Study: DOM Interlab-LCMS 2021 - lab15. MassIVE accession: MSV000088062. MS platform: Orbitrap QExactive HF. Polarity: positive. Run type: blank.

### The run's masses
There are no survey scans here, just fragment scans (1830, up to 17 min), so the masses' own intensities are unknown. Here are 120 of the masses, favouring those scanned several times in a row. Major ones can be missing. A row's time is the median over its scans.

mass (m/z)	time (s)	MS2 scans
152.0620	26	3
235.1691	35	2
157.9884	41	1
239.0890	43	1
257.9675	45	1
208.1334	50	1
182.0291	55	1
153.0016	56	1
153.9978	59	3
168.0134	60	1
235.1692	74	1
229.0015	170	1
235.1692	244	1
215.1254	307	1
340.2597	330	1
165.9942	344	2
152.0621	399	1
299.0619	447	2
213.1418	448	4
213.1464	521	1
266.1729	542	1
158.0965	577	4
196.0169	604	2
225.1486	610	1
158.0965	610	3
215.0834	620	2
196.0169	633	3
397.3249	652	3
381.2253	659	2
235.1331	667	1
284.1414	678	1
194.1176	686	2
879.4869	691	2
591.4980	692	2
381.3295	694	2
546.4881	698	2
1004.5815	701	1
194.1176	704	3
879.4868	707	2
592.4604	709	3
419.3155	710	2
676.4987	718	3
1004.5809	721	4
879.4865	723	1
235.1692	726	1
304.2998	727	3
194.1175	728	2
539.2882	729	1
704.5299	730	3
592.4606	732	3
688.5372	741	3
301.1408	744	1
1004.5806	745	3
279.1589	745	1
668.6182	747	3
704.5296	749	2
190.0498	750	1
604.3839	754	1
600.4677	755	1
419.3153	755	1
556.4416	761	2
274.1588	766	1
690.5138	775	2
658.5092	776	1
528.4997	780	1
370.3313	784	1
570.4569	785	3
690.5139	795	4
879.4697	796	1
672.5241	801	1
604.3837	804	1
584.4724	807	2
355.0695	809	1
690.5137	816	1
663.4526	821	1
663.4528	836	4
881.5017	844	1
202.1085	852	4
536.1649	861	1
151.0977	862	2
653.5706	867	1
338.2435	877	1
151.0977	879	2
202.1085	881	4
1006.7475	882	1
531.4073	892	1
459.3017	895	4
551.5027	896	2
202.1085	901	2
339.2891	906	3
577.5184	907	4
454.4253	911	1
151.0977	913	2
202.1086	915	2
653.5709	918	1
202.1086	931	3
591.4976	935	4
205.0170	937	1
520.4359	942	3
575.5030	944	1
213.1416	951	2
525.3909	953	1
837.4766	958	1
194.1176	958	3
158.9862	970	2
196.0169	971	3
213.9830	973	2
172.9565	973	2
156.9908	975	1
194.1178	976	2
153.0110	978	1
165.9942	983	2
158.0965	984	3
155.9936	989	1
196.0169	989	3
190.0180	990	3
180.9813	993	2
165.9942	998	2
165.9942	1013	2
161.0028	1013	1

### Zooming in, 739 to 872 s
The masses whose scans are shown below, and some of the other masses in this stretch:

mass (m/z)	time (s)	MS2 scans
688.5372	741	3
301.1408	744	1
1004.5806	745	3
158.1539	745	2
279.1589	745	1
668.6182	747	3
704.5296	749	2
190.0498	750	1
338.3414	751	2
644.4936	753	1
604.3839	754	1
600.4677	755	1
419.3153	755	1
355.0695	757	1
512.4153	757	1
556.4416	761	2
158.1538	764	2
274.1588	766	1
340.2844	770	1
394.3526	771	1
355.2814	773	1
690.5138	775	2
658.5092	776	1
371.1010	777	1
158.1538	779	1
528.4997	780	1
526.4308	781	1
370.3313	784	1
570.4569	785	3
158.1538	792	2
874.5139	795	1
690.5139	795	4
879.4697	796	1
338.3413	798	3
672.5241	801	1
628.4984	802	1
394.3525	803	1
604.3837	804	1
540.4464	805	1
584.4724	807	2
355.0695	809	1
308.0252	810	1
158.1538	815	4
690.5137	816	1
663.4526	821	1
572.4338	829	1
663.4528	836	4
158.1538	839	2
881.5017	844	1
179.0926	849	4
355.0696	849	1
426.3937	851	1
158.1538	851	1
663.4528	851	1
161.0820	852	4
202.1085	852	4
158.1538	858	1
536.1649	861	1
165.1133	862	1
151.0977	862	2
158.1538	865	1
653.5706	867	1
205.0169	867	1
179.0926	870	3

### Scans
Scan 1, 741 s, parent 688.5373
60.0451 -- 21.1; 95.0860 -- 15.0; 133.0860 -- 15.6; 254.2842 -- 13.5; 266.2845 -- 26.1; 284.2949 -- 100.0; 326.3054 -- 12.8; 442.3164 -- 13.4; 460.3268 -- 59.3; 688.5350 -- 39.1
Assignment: [M+H]+ of C38H73NO9; a weak lead is alpha-glucuronyl ceramide, CCCCCCCCCCCCCCCC(O)C(COC1OC(C(=O)O)C(O)C(O)C1O)NC(=O)CCCCCCCCCCCCC or something close to it. Estimated probability 0.68.
Peaks: 688.5350: C38H74NO9+ (precursor); 460.3268: C24H46NO7+; 442.3164: C24H44NO6+; 326.3054: C20H40NO2+; 284.2949: C18H38NO+; 266.2845: C18H36N+; 254.2842: C17H36N+; 95.0860: C7H11+; 60.0451: C2H6NO+

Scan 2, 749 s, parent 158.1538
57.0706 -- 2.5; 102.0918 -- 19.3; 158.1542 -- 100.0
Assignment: Ion C9H20NO+, likely [M+H]+ of C9H19NO; structure open. Estimated probability 0.98.
Peaks: 158.1542: C9H20NO+ (precursor); 102.0918: C5H12NO+ (loss of C4H8); 57.0706: C4H9+

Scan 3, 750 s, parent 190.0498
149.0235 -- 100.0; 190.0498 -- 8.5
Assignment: Best ion formula, uncertain: C10H8NO3+. Estimated probability 0.57.
Peaks: 190.0498: C10H8NO3+ (precursor); 149.0235: C8H5O3+ (loss of C2H3N)

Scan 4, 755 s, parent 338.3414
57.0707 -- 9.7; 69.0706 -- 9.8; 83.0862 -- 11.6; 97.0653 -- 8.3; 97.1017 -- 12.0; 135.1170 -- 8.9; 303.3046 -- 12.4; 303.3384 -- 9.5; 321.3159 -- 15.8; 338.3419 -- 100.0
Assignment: Lipid FA 22:1 amide (C22H43NO, [M+H]+); chains and positions are not fixed. Estimated probability 0.95.
Peaks: 338.3419: C22H44NO+ (precursor); 321.3159: C22H41O+ (loss of NH3); 303.3046: C22H39+ (loss of H2O + NH3); 135.1170: C10H15+; 97.1017: C7H13+; 97.0653: C6H9O+; 83.0862: C6H11+; 69.0706: C5H9+; 57.0707: C4H9+

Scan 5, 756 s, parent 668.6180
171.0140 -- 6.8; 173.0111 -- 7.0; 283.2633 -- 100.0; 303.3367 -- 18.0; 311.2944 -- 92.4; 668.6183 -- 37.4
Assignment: Best ion formula, uncertain: C41H82NO5+.
Peaks: 668.6183: C41H82NO5+ (precursor); 311.2944: C20H39O2+; 283.2633: C18H35O2+

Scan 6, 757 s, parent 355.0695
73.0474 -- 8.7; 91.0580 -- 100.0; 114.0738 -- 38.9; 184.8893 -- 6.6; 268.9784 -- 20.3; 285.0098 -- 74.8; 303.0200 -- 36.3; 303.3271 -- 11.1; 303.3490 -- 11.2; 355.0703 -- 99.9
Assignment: Likely siloxane background ion. Estimated probability 0.95.

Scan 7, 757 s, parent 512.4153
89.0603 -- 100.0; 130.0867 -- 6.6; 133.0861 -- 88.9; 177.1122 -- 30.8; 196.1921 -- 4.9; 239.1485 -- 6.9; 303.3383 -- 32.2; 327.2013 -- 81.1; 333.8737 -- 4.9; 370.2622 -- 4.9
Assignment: Ion C26H58NO8+, likely [M+NH4]+ of C26H54O8; structure open. Estimated probability 0.94. Class: Organooxygen compounds.
Peaks: 327.2013: C14H31O8+; 177.1122: C8H17O4+; 133.0861: C6H13O3+; 89.0603: C4H9O2+

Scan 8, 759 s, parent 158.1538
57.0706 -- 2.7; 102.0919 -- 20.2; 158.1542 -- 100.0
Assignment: Ion C9H20NO+, likely [M+H]+ of C9H19NO; structure open. Estimated probability 0.98.
Peaks: 158.1542: C9H20NO+ (precursor); 102.0919: C5H12NO+ (loss of C4H8); 57.0706: C4H9+

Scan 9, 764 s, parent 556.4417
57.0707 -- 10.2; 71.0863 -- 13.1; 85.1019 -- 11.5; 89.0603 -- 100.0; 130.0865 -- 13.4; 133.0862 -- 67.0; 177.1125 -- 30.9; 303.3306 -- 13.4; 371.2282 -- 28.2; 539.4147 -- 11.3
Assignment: The ion is C28H62NO9+. Estimated probability 1.00. Class: Organooxygen compounds.
Peaks: 371.2282: C16H35O9+; 177.1125: C8H17O4+; 133.0862: C6H13O3+; 89.0603: C4H9O2+; 85.1019: C6H13+; 71.0863: C5H11+; 57.0707: C4H9+

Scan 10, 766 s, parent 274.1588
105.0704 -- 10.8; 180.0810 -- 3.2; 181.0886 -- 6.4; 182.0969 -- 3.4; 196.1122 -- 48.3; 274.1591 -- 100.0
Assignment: Ion C20H20N+, likely [M+H]+ of C20H19N; structure open. Estimated probability 0.97.
Structure candidates for C20H19N [M+H]+, most likely first: 0.43 N-phenyl-2-(1-phenylethyl)aniline, CC(c1ccccc1)c1ccccc1Nc1ccccc1; 0.08 CC(c1ccccc1)c1cccc(-c2ccccc2)c1N (in silico); 0.49 other
Peaks: 274.1591: C20H20N+ (precursor); 196.1122: C14H14N+ (loss of C6H6); 182.0969: C13H12N+ (loss of C7H8); 181.0886: C13H11N+•; 180.0810: C13H10N+ (loss of C7H10); 105.0704: C8H9+

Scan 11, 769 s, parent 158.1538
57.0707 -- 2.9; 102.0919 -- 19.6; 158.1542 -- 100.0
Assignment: Ion C9H20NO+, likely [M+H]+ of C9H19NO; structure open. Estimated probability 0.98.
Peaks: 158.1542: C9H20NO+ (precursor); 102.0919: C5H12NO+ (loss of C4H8); 57.0707: C4H9+

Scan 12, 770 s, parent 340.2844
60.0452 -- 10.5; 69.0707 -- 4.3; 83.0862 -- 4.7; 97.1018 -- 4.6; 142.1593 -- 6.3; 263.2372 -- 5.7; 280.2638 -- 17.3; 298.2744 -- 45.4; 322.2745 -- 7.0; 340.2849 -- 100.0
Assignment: The ion is C20H38NO3+. Estimated probability 0.99.
Peaks: 340.2849: C20H38NO3+ (precursor); 322.2745: C20H36NO2+ (loss of H2O); 298.2744: C18H36NO2+ (loss of C2H2O); 280.2638: C18H34NO+ (loss of C2H4O2); 263.2372: C18H31O+ (loss of C2H7NO2); 142.1593: C9H20N+; 97.1018: C7H13+; 83.0862: C6H11+; 69.0707: C5H9+; 60.0452: C2H6NO+

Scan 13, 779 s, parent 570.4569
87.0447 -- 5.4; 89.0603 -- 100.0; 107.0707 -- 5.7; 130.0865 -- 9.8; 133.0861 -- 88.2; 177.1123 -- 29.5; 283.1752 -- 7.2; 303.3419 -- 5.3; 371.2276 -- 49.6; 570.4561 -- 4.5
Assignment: Ion C29H64NO9+, likely [M+NH4]+ of C29H60O9; structure open. Estimated probability 0.95. Class: Organooxygen compounds.
Structure candidates for C29H60O9 [M+NH4]+, most likely first: 0.26 CCCCCCCCCCCC(C)OCCOCCOCCOCCOCCOCCOCCOCCO; 0.14 CCCCCCCCCCCCCOCCOCCOCCOCCOCCOCCOCCOCCO; 0.04 CCCCCCCCCCC(CC)OCCOCCOCCOCCOCCOCCOCCOCCO (in silico); 0.03 CCCCCCC(CCCCCC)OCCOCCOCCOCCOCCOCCOCCOCCO (in silico); 0.53 other
Peaks: 570.4561: C29H64NO9+ (precursor); 371.2276: C16H35O9+; 283.1752: C12H27O7+; 177.1123: C8H17O4+; 133.0861: C6H13O3+; 107.0707: C4H11O3+; 89.0603: C4H9O2+; 87.0447: C4H7O2+

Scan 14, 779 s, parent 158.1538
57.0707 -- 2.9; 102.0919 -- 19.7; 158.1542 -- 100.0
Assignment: Ion C9H20NO+, likely [M+H]+ of C9H19NO; structure open. Estimated probability 0.98.
Peaks: 158.1542: C9H20NO+ (precursor); 102.0919: C5H12NO+ (loss of C4H8); 57.0707: C4H9+

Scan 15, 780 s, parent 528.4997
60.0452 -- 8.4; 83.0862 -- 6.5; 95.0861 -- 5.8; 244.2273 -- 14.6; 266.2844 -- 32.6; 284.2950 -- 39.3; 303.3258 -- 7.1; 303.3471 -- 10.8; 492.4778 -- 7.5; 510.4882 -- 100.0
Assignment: Ion C32H66NO4+, likely [M+H]+ of C32H65NO4; structure open. Estimated probability 0.99. Class: Sphingolipids.
Peaks: 510.4882: C32H64NO3+ (loss of H2O); 492.4778: C32H62NO2+ (loss of 2 H2O); 284.2950: C18H38NO+; 266.2844: C18H36N+; 244.2273: C14H30NO2+; 95.0861: C7H11+; 83.0862: C6H11+; 60.0452: C2H6NO+

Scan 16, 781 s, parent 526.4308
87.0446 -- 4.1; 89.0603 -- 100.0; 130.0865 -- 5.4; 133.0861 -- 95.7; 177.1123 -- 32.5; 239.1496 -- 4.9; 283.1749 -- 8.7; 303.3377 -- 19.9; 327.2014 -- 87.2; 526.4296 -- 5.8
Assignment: Ion C27H60NO8+, likely [M+NH4]+ of C27H56O8; structure open. Estimated probability 0.97. Class: Organooxygen compounds.
Structure candidates for C27H56O8 [M+NH4]+, most likely first: 0.19 CCCCCCCCCCCCCOCCOCCOCCOCCOCCOCCOCCO; 0.10 CCCCCCCCCCCC(C)OCCOCCOCCOCCOCCOCCOCCO (in silico); 0.71 other
Peaks: 526.4296: C27H60NO8+ (precursor); 327.2014: C14H31O8+; 239.1496: C10H23O6+; 87.0446: C4H7O2+

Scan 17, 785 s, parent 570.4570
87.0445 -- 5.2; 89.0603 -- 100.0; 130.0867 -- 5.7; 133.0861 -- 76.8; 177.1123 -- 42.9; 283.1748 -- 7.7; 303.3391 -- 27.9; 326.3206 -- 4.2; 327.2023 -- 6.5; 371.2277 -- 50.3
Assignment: Ion C29H64NO9+, likely [M+NH4]+ of C29H60O9; structure open. Estimated probability 0.94. Class: Organooxygen compounds.
Structure candidates for C29H60O9 [M+NH4]+, most likely first: 0.26 CCCCCCCCCCCC(C)OCCOCCOCCOCCOCCOCCOCCOCCO; 0.14 CCCCCCCCCCCCCOCCOCCOCCOCCOCCOCCOCCOCCO; 0.04 CCCCCCCCCCC(CC)OCCOCCOCCOCCOCCOCCOCCOCCO (in silico); 0.03 CCCCCCC(CCCCCC)OCCOCCOCCOCCOCCOCCOCCOCCO (in silico); 0.53 other
Peaks: 371.2277: C16H35O9+; 327.2023: C14H31O8+; 177.1123: C8H17O4+; 133.0861: C6H13O3+; 89.0603: C4H9O2+; 87.0445: C4H7O2+

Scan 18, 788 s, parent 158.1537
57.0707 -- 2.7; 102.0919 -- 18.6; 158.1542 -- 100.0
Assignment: Ion C9H20NO+, likely [M+H]+ of C9H19NO; structure open. Estimated probability 0.98.
Peaks: 158.1542: C9H20NO+ (precursor); 102.0919: C5H12NO+ (loss of C4H8); 57.0707: C4H9+

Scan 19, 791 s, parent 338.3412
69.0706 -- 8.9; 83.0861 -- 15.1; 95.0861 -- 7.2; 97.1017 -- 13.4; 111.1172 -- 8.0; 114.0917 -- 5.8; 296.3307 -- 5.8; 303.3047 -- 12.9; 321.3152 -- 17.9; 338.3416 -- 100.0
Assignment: Lipid FA 22:1 amide (C22H43NO, [M+H]+); chains and positions are not fixed. Estimated probability 0.95.
Peaks: 338.3416: C22H44NO+ (precursor); 321.3152: C22H41O+ (loss of NH3); 303.3047: C22H39+ (loss of H2O + NH3); 114.0917: C6H12NO+; 111.1172: C8H15+; 97.1017: C7H13+; 95.0861: C7H11+; 83.0861: C6H11+; 69.0706: C5H9+

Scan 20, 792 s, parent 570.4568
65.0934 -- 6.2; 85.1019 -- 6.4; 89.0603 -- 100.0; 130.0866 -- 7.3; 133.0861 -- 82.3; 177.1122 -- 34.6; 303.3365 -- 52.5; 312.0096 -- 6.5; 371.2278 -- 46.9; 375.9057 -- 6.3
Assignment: Ion C29H64NO9+, likely [M+NH4]+ of C29H60O9; structure open. Estimated probability 0.91. Class: Organooxygen compounds.
Structure candidates for C29H60O9 [M+NH4]+, most likely first: 0.26 CCCCCCCCCCCC(C)OCCOCCOCCOCCOCCOCCOCCOCCO; 0.14 CCCCCCCCCCCCCOCCOCCOCCOCCOCCOCCOCCOCCO; 0.04 CCCCCCCCCCC(CC)OCCOCCOCCOCCOCCOCCOCCOCCO (in silico); 0.03 CCCCCCC(CCCCCC)OCCOCCOCCOCCOCCOCCOCCOCCO (in silico); 0.53 other
Peaks: 371.2278: C16H35O9+; 177.1122: C8H17O4+; 133.0861: C6H13O3+; 89.0603: C4H9O2+; 85.1019: C6H13+

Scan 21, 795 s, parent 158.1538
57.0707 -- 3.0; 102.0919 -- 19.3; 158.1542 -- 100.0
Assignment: Ion C9H20NO+, likely [M+H]+ of C9H19NO; structure open. Estimated probability 0.98.
Peaks: 158.1542: C9H20NO+ (precursor); 102.0919: C5H12NO+ (loss of C4H8); 57.0707: C4H9+

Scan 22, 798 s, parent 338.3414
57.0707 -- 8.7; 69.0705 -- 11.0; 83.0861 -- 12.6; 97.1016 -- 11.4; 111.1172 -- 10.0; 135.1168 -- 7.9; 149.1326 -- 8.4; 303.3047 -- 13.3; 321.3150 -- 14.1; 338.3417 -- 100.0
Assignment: Lipid FA 22:1 amide (C22H43NO, [M+H]+); chains and positions are not fixed. Estimated probability 0.94.
Peaks: 338.3417: C22H44NO+ (precursor); 321.3150: C22H41O+ (loss of NH3); 303.3047: C22H39+ (loss of H2O + NH3); 149.1326: C11H17+; 135.1168: C10H15+; 111.1172: C8H15+; 97.1016: C7H13+; 83.0861: C6H11+; 69.0705: C5H9+; 57.0707: C4H9+

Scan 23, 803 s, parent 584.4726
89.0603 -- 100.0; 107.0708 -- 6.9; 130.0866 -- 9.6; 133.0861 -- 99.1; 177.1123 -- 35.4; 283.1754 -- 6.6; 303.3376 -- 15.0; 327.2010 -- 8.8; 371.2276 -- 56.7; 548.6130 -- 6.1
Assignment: [M+NH4]+ of C30H62O9; a weak lead is CCCCCCCCCCCCCCOCCOCCOCCOCCOCCOCCOCCOCCO or something close to it. Estimated probability 0.59. Class: Organooxygen compounds.
Peaks: 371.2276: C16H35O9+; 283.1754: C12H27O7+; 177.1123: C8H17O4+; 133.0861: C6H13O3+; 107.0708: C4H11O3+; 89.0603: C4H9O2+

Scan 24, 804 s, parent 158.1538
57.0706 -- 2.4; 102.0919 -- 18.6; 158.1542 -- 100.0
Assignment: Ion C9H20NO+, likely [M+H]+ of C9H19NO; structure open. Estimated probability 0.98.
Peaks: 158.1542: C9H20NO+ (precursor); 102.0919: C5H12NO+ (loss of C4H8); 57.0706: C4H9+

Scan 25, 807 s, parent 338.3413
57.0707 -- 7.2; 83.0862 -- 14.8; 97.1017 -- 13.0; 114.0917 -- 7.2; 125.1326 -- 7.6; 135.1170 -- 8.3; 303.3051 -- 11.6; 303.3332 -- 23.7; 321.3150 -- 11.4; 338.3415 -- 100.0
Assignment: The ion is C22H44NO+. Estimated probability 0.94.
Peaks: 338.3415: C22H44NO+ (precursor); 303.3051: C22H39+ (loss of H2O + NH3); 135.1170: C10H15+; 125.1326: C9H17+; 114.0917: C6H12NO+; 97.1017: C7H13+; 83.0862: C6H11+; 57.0707: C4H9+

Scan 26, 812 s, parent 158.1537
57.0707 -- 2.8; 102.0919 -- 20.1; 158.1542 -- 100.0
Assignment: Ion C9H20NO+, likely [M+H]+ of C9H19NO; structure open. Estimated probability 0.98.
Peaks: 158.1542: C9H20NO+ (precursor); 102.0919: C5H12NO+ (loss of C4H8); 57.0707: C4H9+

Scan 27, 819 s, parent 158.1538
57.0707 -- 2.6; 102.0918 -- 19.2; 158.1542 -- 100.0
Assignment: Ion C9H20NO+, likely [M+H]+ of C9H19NO; structure open. Estimated probability 0.98.
Peaks: 158.1542: C9H20NO+ (precursor); 102.0918: C5H12NO+ (loss of C4H8); 57.0707: C4H9+

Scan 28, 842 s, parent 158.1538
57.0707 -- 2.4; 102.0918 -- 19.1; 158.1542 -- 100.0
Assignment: Ion C9H20NO+, likely [M+H]+ of C9H19NO; structure open. Estimated probability 0.98.
Peaks: 158.1542: C9H20NO+ (precursor); 102.0918: C5H12NO+ (loss of C4H8); 57.0707: C4H9+

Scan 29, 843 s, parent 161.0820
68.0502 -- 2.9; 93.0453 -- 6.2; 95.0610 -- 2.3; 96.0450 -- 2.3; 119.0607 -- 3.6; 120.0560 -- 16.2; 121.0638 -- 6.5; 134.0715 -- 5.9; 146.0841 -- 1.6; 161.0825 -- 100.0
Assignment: The ion is C8H9N4+. Estimated probability 1.00.
Peaks: 161.0825: C8H9N4+ (precursor); 134.0715: C7H8N3+ (loss of HCN); 121.0638: C6H7N3+•; 120.0560: C6H6N3+ (loss of C2H3N); 119.0607: C7H7N2+ (loss of CH2N2); 95.0610: C5H7N2+ (loss of C3H2N2); 93.0453: C5H5N2+ (loss of C3H4N2); 68.0502: C4H6N+ (loss of C4H3N3)

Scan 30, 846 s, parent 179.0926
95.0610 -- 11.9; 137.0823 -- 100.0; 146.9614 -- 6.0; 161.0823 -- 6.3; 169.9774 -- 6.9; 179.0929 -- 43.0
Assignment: The ion is C8H11N4O+. Estimated probability 1.00.
Peaks: 179.0929: C8H11N4O+ (precursor); 161.0823: C8H9N4+ (loss of H2O); 137.0823: C6H9N4+ (loss of C2H2O); 95.0610: C5H7N2+ (loss of C3H4N2O)

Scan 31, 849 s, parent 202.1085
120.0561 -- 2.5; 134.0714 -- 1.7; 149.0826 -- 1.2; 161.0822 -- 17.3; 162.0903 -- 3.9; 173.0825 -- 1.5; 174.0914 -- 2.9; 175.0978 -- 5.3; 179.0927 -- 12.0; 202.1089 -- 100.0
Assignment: The ion is C10H12N5+. Estimated probability 1.00.
Peaks: 202.1089: C10H12N5+ (precursor); 175.0978: C9H11N4+ (loss of HCN); 174.0914: C9H10N4+•; 173.0825: C9H9N4+ (loss of CH3N); 162.0903: C8H10N4+•; 161.0822: C8H9N4+ (loss of C2H3N); 149.0826: C7H9N4+ (loss of C3H3N); 134.0714: C7H8N3+ (loss of C3H4N2); 120.0561: C6H6N3+ (loss of C4H6N2)

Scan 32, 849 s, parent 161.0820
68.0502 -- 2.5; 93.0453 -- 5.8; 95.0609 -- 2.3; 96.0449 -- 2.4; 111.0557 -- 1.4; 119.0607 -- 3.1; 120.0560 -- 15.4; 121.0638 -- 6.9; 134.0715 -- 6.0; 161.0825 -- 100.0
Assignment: The ion is C8H9N4+. Estimated probability 1.00.
Peaks: 161.0825: C8H9N4+ (precursor); 134.0715: C7H8N3+ (loss of HCN); 121.0638: C6H7N3+•; 120.0560: C6H6N3+ (loss of C2H3N); 119.0607: C7H7N2+ (loss of CH2N2); 95.0609: C5H7N2+ (loss of C3H2N2); 93.0453: C5H5N2+ (loss of C3H4N2); 68.0502: C4H6N+ (loss of C4H3N3)

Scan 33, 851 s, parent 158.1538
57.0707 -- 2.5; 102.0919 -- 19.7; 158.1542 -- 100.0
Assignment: Ion C9H20NO+, likely [M+H]+ of C9H19NO; structure open. Estimated probability 0.98.
Peaks: 158.1542: C9H20NO+ (precursor); 102.0919: C5H12NO+ (loss of C4H8); 57.0707: C4H9+

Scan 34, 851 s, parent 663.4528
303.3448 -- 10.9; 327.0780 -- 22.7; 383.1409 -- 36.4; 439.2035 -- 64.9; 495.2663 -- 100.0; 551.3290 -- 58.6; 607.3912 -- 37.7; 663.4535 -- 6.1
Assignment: [M+H]+ of C42H63O4P. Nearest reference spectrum Tris(2,4-di-tert-butylphenyl)phosphate, c1(OP(=O)(Oc2ccc(C(C)(C)C)cc2C(C)(C)C)Oc2ccc(C(C)(C)C)cc2C(C)(C)C)ccc(C(C)(C)C)cc1C(C)(C)C; the fit is partial, so an isomer is as likely. (Organic phosphoric acids and derivatives).
Peaks: 663.4535: C42H64O4P+ (precursor); 607.3912: C38H56O4P+ (loss of C4H8); 551.3290: C34H48O4P+; 495.2663: C30H40O4P+; 439.2035: C26H32O4P+; 383.1409: C22H24O4P+

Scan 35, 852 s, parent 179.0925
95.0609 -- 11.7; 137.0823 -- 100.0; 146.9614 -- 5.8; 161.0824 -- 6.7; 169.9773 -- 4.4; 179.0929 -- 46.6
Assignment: The ion is C8H11N4O+. Estimated probability 1.00.
Peaks: 179.0929: C8H11N4O+ (precursor); 161.0824: C8H9N4+ (loss of H2O); 137.0823: C6H9N4+ (loss of C2H2O); 95.0609: C5H7N2+ (loss of C3H4N2O)

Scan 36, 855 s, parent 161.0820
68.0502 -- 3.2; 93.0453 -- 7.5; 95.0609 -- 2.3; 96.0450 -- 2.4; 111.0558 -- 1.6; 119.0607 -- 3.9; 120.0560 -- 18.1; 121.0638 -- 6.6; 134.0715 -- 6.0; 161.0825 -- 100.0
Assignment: The ion is C8H9N4+. Estimated probability 1.00.
Peaks: 161.0825: C8H9N4+ (precursor); 134.0715: C7H8N3+ (loss of HCN); 121.0638: C6H7N3+•; 120.0560: C6H6N3+ (loss of C2H3N); 119.0607: C7H7N2+ (loss of CH2N2); 95.0609: C5H7N2+ (loss of C3H2N2); 93.0453: C5H5N2+ (loss of C3H4N2); 68.0502: C4H6N+ (loss of C4H3N3)

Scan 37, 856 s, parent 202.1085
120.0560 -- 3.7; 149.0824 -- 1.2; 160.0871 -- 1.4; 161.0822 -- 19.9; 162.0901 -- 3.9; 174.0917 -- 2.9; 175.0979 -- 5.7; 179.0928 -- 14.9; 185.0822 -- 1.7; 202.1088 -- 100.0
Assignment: The ion is C10H12N5+. Estimated probability 1.00.
Peaks: 202.1088: C10H12N5+ (precursor); 185.0822: C10H9N4+ (loss of NH3); 175.0979: C9H11N4+ (loss of HCN); 162.0901: C8H10N4+•; 161.0822: C8H9N4+ (loss of C2H3N); 160.0871: C9H10N3+ (loss of CH2N2); 149.0824: C7H9N4+ (loss of C3H3N); 120.0560: C6H6N3+ (loss of C4H6N2)

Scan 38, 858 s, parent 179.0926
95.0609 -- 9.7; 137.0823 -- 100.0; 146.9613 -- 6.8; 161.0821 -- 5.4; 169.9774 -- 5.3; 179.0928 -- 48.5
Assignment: The ion is C8H11N4O+. Estimated probability 1.00.
Peaks: 179.0928: C8H11N4O+ (precursor); 161.0821: C8H9N4+ (loss of H2O); 137.0823: C6H9N4+ (loss of C2H2O); 95.0609: C5H7N2+ (loss of C3H4N2O)

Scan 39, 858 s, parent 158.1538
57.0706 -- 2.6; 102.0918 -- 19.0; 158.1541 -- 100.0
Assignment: Ion C9H20NO+, likely [M+H]+ of C9H19NO; structure open. Estimated probability 0.98.
Peaks: 158.1541: C9H20NO+ (precursor); 102.0918: C5H12NO+ (loss of C4H8); 57.0706: C4H9+

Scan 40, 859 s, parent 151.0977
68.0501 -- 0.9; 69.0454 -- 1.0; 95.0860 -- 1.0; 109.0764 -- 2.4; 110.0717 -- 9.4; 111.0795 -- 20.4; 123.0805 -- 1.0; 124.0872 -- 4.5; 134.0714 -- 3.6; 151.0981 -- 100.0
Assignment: The ion is C7H11N4+. Estimated probability 0.99.
Peaks: 151.0981: C7H11N4+ (precursor); 134.0714: C7H8N3+ (loss of NH3); 124.0872: C6H10N3+ (loss of HCN); 110.0717: C5H8N3+ (loss of C2H3N); 109.0764: C6H9N2+ (loss of CH2N2); 69.0454: C3H5N2+ (loss of C4H6N2); 68.0501: C4H6N+ (loss of C3H5N3)

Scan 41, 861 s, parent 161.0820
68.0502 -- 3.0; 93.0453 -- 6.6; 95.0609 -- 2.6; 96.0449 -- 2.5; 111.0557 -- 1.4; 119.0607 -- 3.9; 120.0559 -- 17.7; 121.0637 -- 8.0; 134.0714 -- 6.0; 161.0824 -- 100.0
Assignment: The ion is C8H9N4+. Estimated probability 1.00.
Peaks: 161.0824: C8H9N4+ (precursor); 134.0714: C7H8N3+ (loss of HCN); 121.0637: C6H7N3+•; 120.0559: C6H6N3+ (loss of C2H3N); 119.0607: C7H7N2+ (loss of CH2N2); 95.0609: C5H7N2+ (loss of C3H2N2); 93.0453: C5H5N2+ (loss of C3H4N2); 68.0502: C4H6N+ (loss of C4H3N3)

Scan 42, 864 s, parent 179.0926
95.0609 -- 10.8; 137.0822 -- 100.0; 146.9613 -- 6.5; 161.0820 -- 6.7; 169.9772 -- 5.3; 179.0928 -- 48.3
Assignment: The ion is C8H11N4O+. Estimated probability 1.00.
Peaks: 179.0928: C8H11N4O+ (precursor); 161.0820: C8H9N4+ (loss of H2O); 137.0822: C6H9N4+ (loss of C2H2O); 95.0609: C5H7N2+ (loss of C3H4N2O)

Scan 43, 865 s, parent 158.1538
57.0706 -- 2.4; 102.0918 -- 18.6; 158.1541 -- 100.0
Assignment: Ion C9H20NO+, likely [M+H]+ of C9H19NO; structure open. Estimated probability 0.98.
Peaks: 158.1541: C9H20NO+ (precursor); 102.0918: C5H12NO+ (loss of C4H8); 57.0706: C4H9+

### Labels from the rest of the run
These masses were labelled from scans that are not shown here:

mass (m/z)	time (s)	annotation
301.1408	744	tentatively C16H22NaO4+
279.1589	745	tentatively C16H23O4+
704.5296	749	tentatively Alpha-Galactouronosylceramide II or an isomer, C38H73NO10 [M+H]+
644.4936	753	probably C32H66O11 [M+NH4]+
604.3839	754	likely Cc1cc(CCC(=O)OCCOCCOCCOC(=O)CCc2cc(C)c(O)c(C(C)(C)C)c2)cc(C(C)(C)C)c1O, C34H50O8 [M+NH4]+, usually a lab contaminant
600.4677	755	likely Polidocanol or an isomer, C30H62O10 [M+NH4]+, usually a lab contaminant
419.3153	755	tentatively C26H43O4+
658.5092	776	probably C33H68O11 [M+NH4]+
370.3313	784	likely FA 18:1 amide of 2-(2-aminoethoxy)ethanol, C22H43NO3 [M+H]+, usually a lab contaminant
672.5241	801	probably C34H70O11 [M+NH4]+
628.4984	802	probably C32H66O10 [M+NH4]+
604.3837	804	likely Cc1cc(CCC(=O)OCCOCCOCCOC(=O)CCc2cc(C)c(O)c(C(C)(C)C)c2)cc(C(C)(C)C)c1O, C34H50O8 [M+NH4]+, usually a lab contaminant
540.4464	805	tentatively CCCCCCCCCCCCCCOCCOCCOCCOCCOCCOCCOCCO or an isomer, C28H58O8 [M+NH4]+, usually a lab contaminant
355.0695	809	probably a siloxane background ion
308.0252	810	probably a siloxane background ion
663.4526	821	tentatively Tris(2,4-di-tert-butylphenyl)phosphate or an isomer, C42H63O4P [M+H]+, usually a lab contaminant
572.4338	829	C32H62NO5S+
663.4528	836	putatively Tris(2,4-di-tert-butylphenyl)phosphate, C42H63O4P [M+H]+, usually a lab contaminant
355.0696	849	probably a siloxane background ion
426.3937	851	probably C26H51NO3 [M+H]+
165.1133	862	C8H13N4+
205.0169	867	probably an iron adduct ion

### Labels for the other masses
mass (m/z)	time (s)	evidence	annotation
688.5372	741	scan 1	tentatively alpha-glucuronyl ceramide or an isomer, C38H73NO9 [M+H]+
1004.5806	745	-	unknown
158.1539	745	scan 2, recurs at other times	probably C9H19NO [M+H]+ (perhaps background, or a peak's tail)
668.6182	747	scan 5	tentatively C41H82NO5+
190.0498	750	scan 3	tentatively C10H8NO3+
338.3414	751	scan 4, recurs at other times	FA 22:1 amide, C22H43NO [M+H]+, usually a lab contaminant (perhaps background, or a peak's tail)
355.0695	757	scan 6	probably a siloxane background ion
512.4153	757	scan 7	probably C26H54O8 [M+NH4]+
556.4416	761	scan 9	C28H62NO9+
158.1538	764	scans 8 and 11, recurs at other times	probably C9H19NO [M+H]+ (perhaps background, or a peak's tail)
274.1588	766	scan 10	probably C20H19N [M+H]+
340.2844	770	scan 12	C20H38NO3+
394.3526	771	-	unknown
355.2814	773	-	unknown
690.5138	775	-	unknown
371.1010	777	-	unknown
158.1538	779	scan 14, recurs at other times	probably C9H19NO [M+H]+ (perhaps background, or a peak's tail)
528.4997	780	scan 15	probably C32H65NO4 [M+H]+
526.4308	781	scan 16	probably C27H56O8 [M+NH4]+
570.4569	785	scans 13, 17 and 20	probably C29H60O9 [M+NH4]+
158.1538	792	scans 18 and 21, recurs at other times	probably C9H19NO [M+H]+ (perhaps background, or a peak's tail)
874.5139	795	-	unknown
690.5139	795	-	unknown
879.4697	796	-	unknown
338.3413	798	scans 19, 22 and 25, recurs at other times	FA 22:1 amide, C22H43NO [M+H]+, usually a lab contaminant (perhaps background, or a peak's tail)
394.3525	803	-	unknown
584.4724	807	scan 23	tentatively CCCCCCCCCCCCCCOCCOCCOCCOCCOCCOCCOCCOCCO or an isomer, C30H62O9 [M+NH4]+, usually a lab contaminant
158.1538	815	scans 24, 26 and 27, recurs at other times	probably C9H19NO [M+H]+ (perhaps background, or a peak's tail)
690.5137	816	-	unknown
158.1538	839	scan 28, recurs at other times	probably C9H19NO [M+H]+ (perhaps background, or a peak's tail)
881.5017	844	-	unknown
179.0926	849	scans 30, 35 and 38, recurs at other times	C8H11N4O+ (perhaps background, or a peak's tail)
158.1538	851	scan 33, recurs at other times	probably C9H19NO [M+H]+ (perhaps background, or a peak's tail)
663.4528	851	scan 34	tentatively Tris(2,4-di-tert-butylphenyl)phosphate or an isomer, C42H63O4P [M+H]+, usually a lab contaminant
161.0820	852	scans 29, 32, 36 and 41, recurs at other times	C8H9N4+ (perhaps background, or a peak's tail)
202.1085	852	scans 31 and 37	C10H12N5+
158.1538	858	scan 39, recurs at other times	probably C9H19NO [M+H]+ (perhaps background, or a peak's tail)
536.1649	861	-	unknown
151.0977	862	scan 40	C7H11N4+
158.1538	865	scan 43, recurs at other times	probably C9H19NO [M+H]+ (perhaps background, or a peak's tail)
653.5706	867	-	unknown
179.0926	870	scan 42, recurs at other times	C8H11N4O+ (perhaps background, or a peak's tail)